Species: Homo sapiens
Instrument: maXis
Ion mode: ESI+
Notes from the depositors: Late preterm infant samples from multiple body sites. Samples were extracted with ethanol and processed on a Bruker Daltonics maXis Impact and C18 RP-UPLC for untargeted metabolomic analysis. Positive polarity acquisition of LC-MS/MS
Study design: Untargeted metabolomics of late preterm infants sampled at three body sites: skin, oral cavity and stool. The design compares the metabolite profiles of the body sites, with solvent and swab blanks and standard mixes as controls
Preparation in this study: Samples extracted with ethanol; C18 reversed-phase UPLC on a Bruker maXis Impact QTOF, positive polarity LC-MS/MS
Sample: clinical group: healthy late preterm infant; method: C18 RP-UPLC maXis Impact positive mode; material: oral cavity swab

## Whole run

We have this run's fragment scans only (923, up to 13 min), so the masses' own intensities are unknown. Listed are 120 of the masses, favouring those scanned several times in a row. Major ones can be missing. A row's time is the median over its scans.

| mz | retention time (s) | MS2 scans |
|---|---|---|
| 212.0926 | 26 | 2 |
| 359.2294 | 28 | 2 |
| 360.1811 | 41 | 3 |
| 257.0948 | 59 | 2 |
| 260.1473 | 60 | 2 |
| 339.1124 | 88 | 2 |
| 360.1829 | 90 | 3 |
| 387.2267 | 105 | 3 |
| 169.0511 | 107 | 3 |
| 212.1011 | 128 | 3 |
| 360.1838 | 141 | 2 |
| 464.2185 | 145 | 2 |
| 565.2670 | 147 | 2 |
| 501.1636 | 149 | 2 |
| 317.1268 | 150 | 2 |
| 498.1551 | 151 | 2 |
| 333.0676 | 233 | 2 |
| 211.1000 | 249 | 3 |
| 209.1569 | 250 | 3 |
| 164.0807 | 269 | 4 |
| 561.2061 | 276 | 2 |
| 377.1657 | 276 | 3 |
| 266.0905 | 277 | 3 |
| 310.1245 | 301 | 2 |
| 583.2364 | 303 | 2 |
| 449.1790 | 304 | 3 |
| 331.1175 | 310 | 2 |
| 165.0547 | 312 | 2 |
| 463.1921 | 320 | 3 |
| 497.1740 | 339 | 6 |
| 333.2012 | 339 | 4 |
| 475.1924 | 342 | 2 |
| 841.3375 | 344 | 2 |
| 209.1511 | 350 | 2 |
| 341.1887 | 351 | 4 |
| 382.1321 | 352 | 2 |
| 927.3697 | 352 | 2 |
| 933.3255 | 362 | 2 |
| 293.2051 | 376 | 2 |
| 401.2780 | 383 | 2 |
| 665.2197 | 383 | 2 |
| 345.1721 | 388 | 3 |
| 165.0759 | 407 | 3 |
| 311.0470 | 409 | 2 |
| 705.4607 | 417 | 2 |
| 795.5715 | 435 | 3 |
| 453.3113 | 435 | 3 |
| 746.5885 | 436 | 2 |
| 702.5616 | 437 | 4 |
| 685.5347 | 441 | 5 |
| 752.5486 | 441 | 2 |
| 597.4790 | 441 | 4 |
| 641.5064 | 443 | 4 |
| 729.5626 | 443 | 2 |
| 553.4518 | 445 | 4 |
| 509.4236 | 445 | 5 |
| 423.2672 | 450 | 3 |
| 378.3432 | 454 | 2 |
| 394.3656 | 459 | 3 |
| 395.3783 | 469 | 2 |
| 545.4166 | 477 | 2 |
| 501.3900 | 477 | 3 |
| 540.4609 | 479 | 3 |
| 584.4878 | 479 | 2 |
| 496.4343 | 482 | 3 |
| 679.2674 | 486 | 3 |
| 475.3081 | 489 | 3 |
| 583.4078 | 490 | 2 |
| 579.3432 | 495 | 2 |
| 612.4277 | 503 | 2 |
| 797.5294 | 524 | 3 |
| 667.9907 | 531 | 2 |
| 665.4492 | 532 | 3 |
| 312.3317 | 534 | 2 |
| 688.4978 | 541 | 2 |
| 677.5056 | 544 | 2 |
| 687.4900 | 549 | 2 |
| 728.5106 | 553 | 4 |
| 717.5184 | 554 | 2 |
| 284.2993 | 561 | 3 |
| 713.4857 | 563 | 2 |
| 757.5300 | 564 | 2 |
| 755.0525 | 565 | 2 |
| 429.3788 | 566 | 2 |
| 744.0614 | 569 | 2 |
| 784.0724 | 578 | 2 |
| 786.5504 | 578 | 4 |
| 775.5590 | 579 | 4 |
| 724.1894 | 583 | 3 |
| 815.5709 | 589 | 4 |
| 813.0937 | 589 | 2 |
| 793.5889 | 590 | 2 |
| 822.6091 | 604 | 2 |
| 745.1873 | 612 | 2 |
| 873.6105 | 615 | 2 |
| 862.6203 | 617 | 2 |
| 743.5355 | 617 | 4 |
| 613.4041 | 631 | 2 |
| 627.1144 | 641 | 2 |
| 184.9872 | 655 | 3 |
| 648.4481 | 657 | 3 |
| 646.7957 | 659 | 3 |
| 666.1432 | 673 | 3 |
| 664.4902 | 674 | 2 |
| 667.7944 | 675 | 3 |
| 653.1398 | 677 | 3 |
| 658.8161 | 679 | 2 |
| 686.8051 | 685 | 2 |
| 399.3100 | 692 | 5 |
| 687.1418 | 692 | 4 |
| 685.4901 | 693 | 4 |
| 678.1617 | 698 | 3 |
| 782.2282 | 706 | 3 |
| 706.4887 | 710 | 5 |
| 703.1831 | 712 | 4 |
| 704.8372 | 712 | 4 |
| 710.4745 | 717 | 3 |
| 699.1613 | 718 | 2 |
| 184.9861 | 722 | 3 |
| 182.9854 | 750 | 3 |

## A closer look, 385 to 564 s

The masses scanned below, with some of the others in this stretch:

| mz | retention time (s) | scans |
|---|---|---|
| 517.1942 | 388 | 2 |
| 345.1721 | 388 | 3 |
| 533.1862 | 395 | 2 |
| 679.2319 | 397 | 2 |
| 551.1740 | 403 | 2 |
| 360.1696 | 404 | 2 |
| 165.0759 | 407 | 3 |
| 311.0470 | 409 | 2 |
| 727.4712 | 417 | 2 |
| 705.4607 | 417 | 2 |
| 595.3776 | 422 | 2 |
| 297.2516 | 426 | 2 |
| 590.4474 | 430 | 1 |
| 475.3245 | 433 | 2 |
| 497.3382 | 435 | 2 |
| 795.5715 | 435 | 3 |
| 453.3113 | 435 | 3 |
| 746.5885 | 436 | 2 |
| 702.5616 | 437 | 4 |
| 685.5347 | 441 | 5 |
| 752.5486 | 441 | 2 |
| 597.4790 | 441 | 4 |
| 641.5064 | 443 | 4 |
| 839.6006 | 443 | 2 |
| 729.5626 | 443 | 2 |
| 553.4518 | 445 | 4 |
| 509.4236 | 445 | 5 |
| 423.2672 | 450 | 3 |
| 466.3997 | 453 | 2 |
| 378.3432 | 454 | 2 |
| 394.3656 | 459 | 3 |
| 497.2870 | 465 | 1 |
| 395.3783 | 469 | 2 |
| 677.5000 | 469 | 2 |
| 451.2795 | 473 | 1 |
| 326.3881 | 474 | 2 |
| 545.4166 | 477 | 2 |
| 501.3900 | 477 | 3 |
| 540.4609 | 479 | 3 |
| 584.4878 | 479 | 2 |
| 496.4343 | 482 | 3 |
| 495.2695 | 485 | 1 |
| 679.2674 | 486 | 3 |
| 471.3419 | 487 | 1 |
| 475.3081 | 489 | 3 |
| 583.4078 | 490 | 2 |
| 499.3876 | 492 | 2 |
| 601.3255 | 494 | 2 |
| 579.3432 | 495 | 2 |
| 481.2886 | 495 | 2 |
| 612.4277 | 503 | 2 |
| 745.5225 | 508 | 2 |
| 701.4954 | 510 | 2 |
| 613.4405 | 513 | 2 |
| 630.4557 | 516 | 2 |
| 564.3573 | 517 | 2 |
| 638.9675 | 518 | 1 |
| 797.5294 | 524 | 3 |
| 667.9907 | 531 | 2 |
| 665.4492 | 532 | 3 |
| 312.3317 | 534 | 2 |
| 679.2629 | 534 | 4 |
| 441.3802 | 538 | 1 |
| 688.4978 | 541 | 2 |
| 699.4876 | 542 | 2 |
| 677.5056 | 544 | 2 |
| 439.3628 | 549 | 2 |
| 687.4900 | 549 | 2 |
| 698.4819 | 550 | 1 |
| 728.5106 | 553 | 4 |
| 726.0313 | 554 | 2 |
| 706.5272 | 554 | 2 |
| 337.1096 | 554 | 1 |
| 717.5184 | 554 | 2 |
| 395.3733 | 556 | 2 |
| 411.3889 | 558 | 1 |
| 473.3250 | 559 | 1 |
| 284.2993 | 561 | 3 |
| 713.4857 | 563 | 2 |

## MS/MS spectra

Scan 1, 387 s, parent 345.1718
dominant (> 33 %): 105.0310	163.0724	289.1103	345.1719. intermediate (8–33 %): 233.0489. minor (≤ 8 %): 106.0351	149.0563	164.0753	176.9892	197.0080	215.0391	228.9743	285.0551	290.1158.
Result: Tentative composition C20H25O5+. The call may need more than this one scan.

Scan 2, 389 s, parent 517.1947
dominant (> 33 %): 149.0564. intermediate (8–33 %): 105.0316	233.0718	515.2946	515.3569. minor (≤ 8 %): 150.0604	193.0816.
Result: Tentative formulas, best first: C27H30N2NaO7+ 0.09. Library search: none.

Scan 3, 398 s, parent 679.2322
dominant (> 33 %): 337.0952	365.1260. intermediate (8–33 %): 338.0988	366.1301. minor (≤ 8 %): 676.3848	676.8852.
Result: Tentative formulas, best first: C43H35O8+ 0.10. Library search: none.

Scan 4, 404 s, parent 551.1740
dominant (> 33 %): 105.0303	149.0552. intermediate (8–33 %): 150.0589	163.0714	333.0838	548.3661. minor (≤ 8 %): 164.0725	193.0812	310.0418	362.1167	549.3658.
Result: Tentative formulas, best first: C21H31N2O15+ 0.10. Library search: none.

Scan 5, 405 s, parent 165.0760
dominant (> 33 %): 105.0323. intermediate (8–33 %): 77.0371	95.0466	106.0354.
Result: Tentative formulas, best first: C7H9N4O+ 0.25. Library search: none.

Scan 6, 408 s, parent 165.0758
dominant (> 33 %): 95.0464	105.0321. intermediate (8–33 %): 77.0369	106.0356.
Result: Tentative formulas, best first: C7H9N4O+ 0.25. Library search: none.

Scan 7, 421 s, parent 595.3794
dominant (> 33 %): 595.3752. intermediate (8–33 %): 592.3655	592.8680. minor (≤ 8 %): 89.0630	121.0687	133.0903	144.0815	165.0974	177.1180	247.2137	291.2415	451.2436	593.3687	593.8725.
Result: Tentative composition C31H56NaO9+. This scan alone may not settle the call.

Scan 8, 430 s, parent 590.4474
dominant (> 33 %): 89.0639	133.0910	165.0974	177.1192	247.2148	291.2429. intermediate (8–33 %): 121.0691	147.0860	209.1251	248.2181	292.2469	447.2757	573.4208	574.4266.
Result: Tentative composition C35H60NO6+. The call may need more than this one scan.

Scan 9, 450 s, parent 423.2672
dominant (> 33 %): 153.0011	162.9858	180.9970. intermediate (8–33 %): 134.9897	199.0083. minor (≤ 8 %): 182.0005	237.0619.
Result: Tentative formulas, best first: C23H39N2O3S+ 0.17. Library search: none.

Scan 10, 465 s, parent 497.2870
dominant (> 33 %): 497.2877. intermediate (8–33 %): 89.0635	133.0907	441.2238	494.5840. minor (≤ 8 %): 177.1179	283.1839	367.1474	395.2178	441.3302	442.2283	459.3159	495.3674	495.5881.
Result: Mass differences fit C4H8 to 441.2238. No formula scored well. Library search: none.

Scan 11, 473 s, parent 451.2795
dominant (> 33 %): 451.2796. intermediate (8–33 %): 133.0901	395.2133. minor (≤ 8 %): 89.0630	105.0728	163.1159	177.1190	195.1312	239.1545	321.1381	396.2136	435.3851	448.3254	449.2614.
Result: Tentative composition C27H40NaO4+. This ion alone may not settle the call.

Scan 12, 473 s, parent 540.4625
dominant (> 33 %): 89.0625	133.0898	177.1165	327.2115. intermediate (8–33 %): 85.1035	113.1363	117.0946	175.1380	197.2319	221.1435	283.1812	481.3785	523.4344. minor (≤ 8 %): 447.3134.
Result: Tentative composition C32H62NO5+. This scan alone may not settle the call.
Peaks:
  523.4344 C32H59O5+ (NH3 lost)

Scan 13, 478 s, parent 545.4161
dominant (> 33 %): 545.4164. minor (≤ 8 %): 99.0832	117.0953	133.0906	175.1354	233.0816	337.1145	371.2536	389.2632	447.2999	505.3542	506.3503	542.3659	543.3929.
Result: Tentative composition C32H58NaO5+. This ion alone may not settle the call.

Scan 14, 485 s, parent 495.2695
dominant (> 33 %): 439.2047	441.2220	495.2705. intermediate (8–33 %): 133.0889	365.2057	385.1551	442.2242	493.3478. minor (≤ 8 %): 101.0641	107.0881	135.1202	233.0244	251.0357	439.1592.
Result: Tentative composition C30H40O4P+. This scan alone may not settle the call.
Ranked candidates for C30H39O4P [M+H]+:
  tris(4-tert-butylphenyl) phosphate, CC(C)(C)c1ccc(OP(=O)(Oc2ccc(C(C)(C)C)cc2)Oc2ccc(C(C)(C)C)cc2)cc1 0.22
  tris[4-(2-methylpropyl)phenyl] phosphate, CC(C)Cc1ccc(OP(=O)(Oc2ccc(CC(C)C)cc2)Oc2ccc(CC(C)C)cc2)cc1 0.08
  Tris(tert-butylphenyl) phosphate, CC(C)(C)c1ccccc1OP(=O)(Oc1ccccc1C(C)(C)C)Oc1ccccc1C(C)(C)C 0.03
  none of these 0.67
Peaks:
  385.1551 C22H26O4P+
  439.2047 C26H32O4P+ (C4H8 lost)
  441.2220 C26H34O4P+ (C4H6 lost)
  495.2705 C30H40O4P+ (precursor)

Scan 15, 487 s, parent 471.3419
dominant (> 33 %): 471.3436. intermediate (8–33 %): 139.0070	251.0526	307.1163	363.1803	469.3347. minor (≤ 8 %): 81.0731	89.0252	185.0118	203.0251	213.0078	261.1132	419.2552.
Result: Tentative composition C30H47O4+. This scan alone may not settle the call.

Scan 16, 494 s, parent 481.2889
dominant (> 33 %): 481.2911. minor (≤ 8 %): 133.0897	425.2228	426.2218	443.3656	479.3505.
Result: Tentative composition C32H37N2O2+. This scan alone may not settle the call.

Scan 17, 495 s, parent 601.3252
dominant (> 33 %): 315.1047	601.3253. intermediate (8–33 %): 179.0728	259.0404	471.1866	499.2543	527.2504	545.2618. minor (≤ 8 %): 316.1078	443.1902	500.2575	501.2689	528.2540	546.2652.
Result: Mass differences fit C4H8 to 545.2618. Tentative formulas, best first: C30H49O12+ 0.10. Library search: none.

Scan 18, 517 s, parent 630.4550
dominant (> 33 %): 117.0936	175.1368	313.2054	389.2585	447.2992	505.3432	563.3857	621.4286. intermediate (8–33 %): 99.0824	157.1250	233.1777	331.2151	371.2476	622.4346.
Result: Composition C32H65NNaO9+; not identified further. This ion alone may not settle the call.
Peaks:
  99.0824 C6H11O+
  389.2585 C20H37O7+
  447.2992 C23H43O8+
  505.3432 C26H49O9+

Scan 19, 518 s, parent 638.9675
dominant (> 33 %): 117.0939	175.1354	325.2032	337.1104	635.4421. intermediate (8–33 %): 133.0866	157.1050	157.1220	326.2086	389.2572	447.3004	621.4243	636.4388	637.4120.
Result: No formula scored well. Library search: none.

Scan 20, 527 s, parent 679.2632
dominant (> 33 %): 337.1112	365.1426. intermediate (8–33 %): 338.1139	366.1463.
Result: Tentative formulas, best first: C33H43O15+ 0.28. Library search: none.

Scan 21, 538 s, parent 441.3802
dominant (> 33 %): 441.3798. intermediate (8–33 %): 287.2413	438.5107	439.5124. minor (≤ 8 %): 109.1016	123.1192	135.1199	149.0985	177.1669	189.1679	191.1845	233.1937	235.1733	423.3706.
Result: Mass differences fit H2O to 423.3706. No formula scored well. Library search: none.

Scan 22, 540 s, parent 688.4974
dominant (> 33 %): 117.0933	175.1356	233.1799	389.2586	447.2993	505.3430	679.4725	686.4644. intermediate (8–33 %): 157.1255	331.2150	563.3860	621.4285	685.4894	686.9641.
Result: Tentative composition C37H70NO10+. This ion alone may not settle the call.
Peaks:
  389.2586 C20H37O7+
  447.2993 C23H43O8+
  505.3430 C26H49O9+
  563.3860 C29H55O10+

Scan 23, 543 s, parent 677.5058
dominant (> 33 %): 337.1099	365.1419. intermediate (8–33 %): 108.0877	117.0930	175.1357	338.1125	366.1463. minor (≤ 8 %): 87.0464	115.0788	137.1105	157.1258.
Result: Tentative composition C37H70N2NaO7+. This scan alone may not settle the call.

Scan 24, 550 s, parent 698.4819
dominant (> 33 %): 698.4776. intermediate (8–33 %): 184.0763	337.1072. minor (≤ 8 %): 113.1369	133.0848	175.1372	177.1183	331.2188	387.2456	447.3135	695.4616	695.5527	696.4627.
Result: A weak lead: PC 30:4, C38H68NO8P, [M+H]+. This scan alone may not settle the call.
Peaks:
  184.0763 C12H10NO+
  447.3135 C27H43O5+
  698.4776 C38H69NO8P+ (precursor)

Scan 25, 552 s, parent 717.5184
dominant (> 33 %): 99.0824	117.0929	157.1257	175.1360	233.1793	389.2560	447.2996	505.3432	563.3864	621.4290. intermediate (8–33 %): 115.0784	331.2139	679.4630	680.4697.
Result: Low-mass fragments fit 117.0929 C6H13O2+, 99.0824 C6H11O+. No formula scored well. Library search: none.

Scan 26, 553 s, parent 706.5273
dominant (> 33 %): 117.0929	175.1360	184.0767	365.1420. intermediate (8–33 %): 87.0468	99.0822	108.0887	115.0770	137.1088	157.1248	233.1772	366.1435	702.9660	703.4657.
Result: Low-mass fragments fit 137.1088 C8H13N2+, 117.0929 C6H13O2+, 99.0822 C6H11O+. No formula scored well. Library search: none.

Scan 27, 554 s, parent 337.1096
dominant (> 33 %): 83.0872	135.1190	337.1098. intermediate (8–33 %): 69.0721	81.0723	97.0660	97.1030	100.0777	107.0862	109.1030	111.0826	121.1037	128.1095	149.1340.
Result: Low-mass fragments fit 149.1340 C11H17+, 109.1030 C8H13+, 100.0777 C5H10NO+, 97.1030 C7H13+, 83.0872 C6H11+. No formula scored well. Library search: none.

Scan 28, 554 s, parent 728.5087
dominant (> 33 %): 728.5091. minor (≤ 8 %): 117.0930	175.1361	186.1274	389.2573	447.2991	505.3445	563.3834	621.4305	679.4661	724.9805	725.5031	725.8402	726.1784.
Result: Low-mass fragments fit 117.0930 C6H13O2+. No formula scored well. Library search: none.

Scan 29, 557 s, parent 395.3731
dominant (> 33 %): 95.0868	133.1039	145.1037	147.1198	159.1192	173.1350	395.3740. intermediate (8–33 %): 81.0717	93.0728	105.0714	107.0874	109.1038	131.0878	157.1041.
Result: Low-mass fragments fit 107.0874 C8H11+, 95.0868 C7H11+, 81.0717 C6H9+. No formula scored well. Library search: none.

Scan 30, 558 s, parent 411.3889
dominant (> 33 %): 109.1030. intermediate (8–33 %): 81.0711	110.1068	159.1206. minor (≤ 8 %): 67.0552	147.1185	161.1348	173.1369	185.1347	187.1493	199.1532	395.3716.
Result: Likely formula C26H50O3 ([M+H]+, ion C26H51O3+). This scan alone may not settle the call.
Peaks:
  67.0552 C5H7+
  81.0711 C6H9+
  109.1030 C8H13+
  147.1185 C11H15+
  187.1493 C14H19+

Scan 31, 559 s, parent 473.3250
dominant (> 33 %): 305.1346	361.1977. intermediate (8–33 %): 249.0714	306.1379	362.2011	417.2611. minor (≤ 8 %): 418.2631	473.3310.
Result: Likely formula C29H45O3P ([M+H]+, ion C29H46O3P+).

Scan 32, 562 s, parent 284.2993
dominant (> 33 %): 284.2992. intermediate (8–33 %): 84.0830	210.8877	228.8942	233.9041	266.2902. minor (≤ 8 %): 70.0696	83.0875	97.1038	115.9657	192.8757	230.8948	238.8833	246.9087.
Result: Likely inorganic or metal-containing ion. This scan alone may not settle the call.

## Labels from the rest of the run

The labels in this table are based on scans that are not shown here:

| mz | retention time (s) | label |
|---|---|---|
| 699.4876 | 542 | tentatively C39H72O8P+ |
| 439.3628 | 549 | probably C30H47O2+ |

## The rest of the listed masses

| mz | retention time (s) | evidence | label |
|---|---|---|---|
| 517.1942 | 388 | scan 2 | unassigned |
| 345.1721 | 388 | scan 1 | tentatively C20H25O5+ |
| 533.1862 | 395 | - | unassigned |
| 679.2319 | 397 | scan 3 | unassigned |
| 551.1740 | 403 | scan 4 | unassigned |
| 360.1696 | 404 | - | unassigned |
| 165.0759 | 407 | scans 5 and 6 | unassigned |
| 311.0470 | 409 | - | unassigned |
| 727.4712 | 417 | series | likely an ethoxylated polymer, one of a series with steps of C2H4O |
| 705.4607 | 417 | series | likely an ethoxylated polymer, one of a series with steps of C2H4O |
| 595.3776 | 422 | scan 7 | tentatively C31H56NaO9+ |
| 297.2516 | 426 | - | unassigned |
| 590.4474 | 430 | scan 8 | tentatively C35H60NO6+ |
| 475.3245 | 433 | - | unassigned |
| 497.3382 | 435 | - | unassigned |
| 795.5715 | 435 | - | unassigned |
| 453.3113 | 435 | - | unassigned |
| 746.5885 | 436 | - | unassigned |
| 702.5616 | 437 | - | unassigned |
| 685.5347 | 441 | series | likely an ethoxylated polymer, one of a series with steps of C2H4O |
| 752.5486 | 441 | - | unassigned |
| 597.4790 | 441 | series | likely an ethoxylated polymer, one of a series with steps of C2H4O |
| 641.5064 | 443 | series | likely an ethoxylated polymer, one of a series with steps of C2H4O |
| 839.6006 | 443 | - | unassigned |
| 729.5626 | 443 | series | likely an ethoxylated polymer, one of a series with steps of C2H4O |
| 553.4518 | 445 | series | likely an ethoxylated polymer, one of a series with steps of C2H4O |
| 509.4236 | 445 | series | likely an ethoxylated polymer, one of a series with steps of C2H4O |
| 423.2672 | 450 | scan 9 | unassigned |
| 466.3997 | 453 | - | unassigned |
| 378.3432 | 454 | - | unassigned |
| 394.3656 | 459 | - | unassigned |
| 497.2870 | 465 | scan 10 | unassigned |
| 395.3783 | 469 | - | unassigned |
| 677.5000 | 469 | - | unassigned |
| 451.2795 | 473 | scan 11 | tentatively C27H40NaO4+ |
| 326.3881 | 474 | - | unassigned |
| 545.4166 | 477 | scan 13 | tentatively C32H58NaO5+ |
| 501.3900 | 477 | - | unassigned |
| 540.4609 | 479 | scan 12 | tentatively C32H62NO5+ |
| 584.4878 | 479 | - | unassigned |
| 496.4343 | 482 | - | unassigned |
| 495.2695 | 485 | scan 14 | tentatively C30H40O4P+ |
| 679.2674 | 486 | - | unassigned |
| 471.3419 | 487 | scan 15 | tentatively C30H47O4+ |
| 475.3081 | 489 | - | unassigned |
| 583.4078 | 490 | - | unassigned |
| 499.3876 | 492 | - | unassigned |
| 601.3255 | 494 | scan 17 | unassigned |
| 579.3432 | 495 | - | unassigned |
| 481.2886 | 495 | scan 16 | tentatively C32H37N2O2+ |
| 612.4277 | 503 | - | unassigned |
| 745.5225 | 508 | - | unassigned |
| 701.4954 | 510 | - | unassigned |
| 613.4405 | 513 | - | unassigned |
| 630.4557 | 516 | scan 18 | probably C32H65NNaO9+ |
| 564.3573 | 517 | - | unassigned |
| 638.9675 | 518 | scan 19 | unassigned |
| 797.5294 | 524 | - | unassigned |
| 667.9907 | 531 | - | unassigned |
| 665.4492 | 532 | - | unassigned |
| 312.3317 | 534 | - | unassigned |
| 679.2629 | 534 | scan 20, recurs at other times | unassigned (perhaps background, or a peak's tail) |
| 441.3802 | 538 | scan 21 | unassigned |
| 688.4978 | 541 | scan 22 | tentatively C37H70NO10+ |
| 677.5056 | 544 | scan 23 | tentatively C37H70N2NaO7+ |
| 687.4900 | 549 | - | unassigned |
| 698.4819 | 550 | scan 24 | tentatively PC 30:4, C38H68NO8P [M+H]+ |
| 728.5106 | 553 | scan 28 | unassigned |
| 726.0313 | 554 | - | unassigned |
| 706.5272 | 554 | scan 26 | unassigned |
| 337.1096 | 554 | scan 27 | unassigned |
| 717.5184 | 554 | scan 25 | unassigned |
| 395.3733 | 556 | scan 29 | unassigned |
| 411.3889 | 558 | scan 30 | probably C26H50O3 [M+H]+ |
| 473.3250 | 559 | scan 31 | probably C29H45O3P [M+H]+ |
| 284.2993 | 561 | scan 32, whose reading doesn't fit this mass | unassigned |
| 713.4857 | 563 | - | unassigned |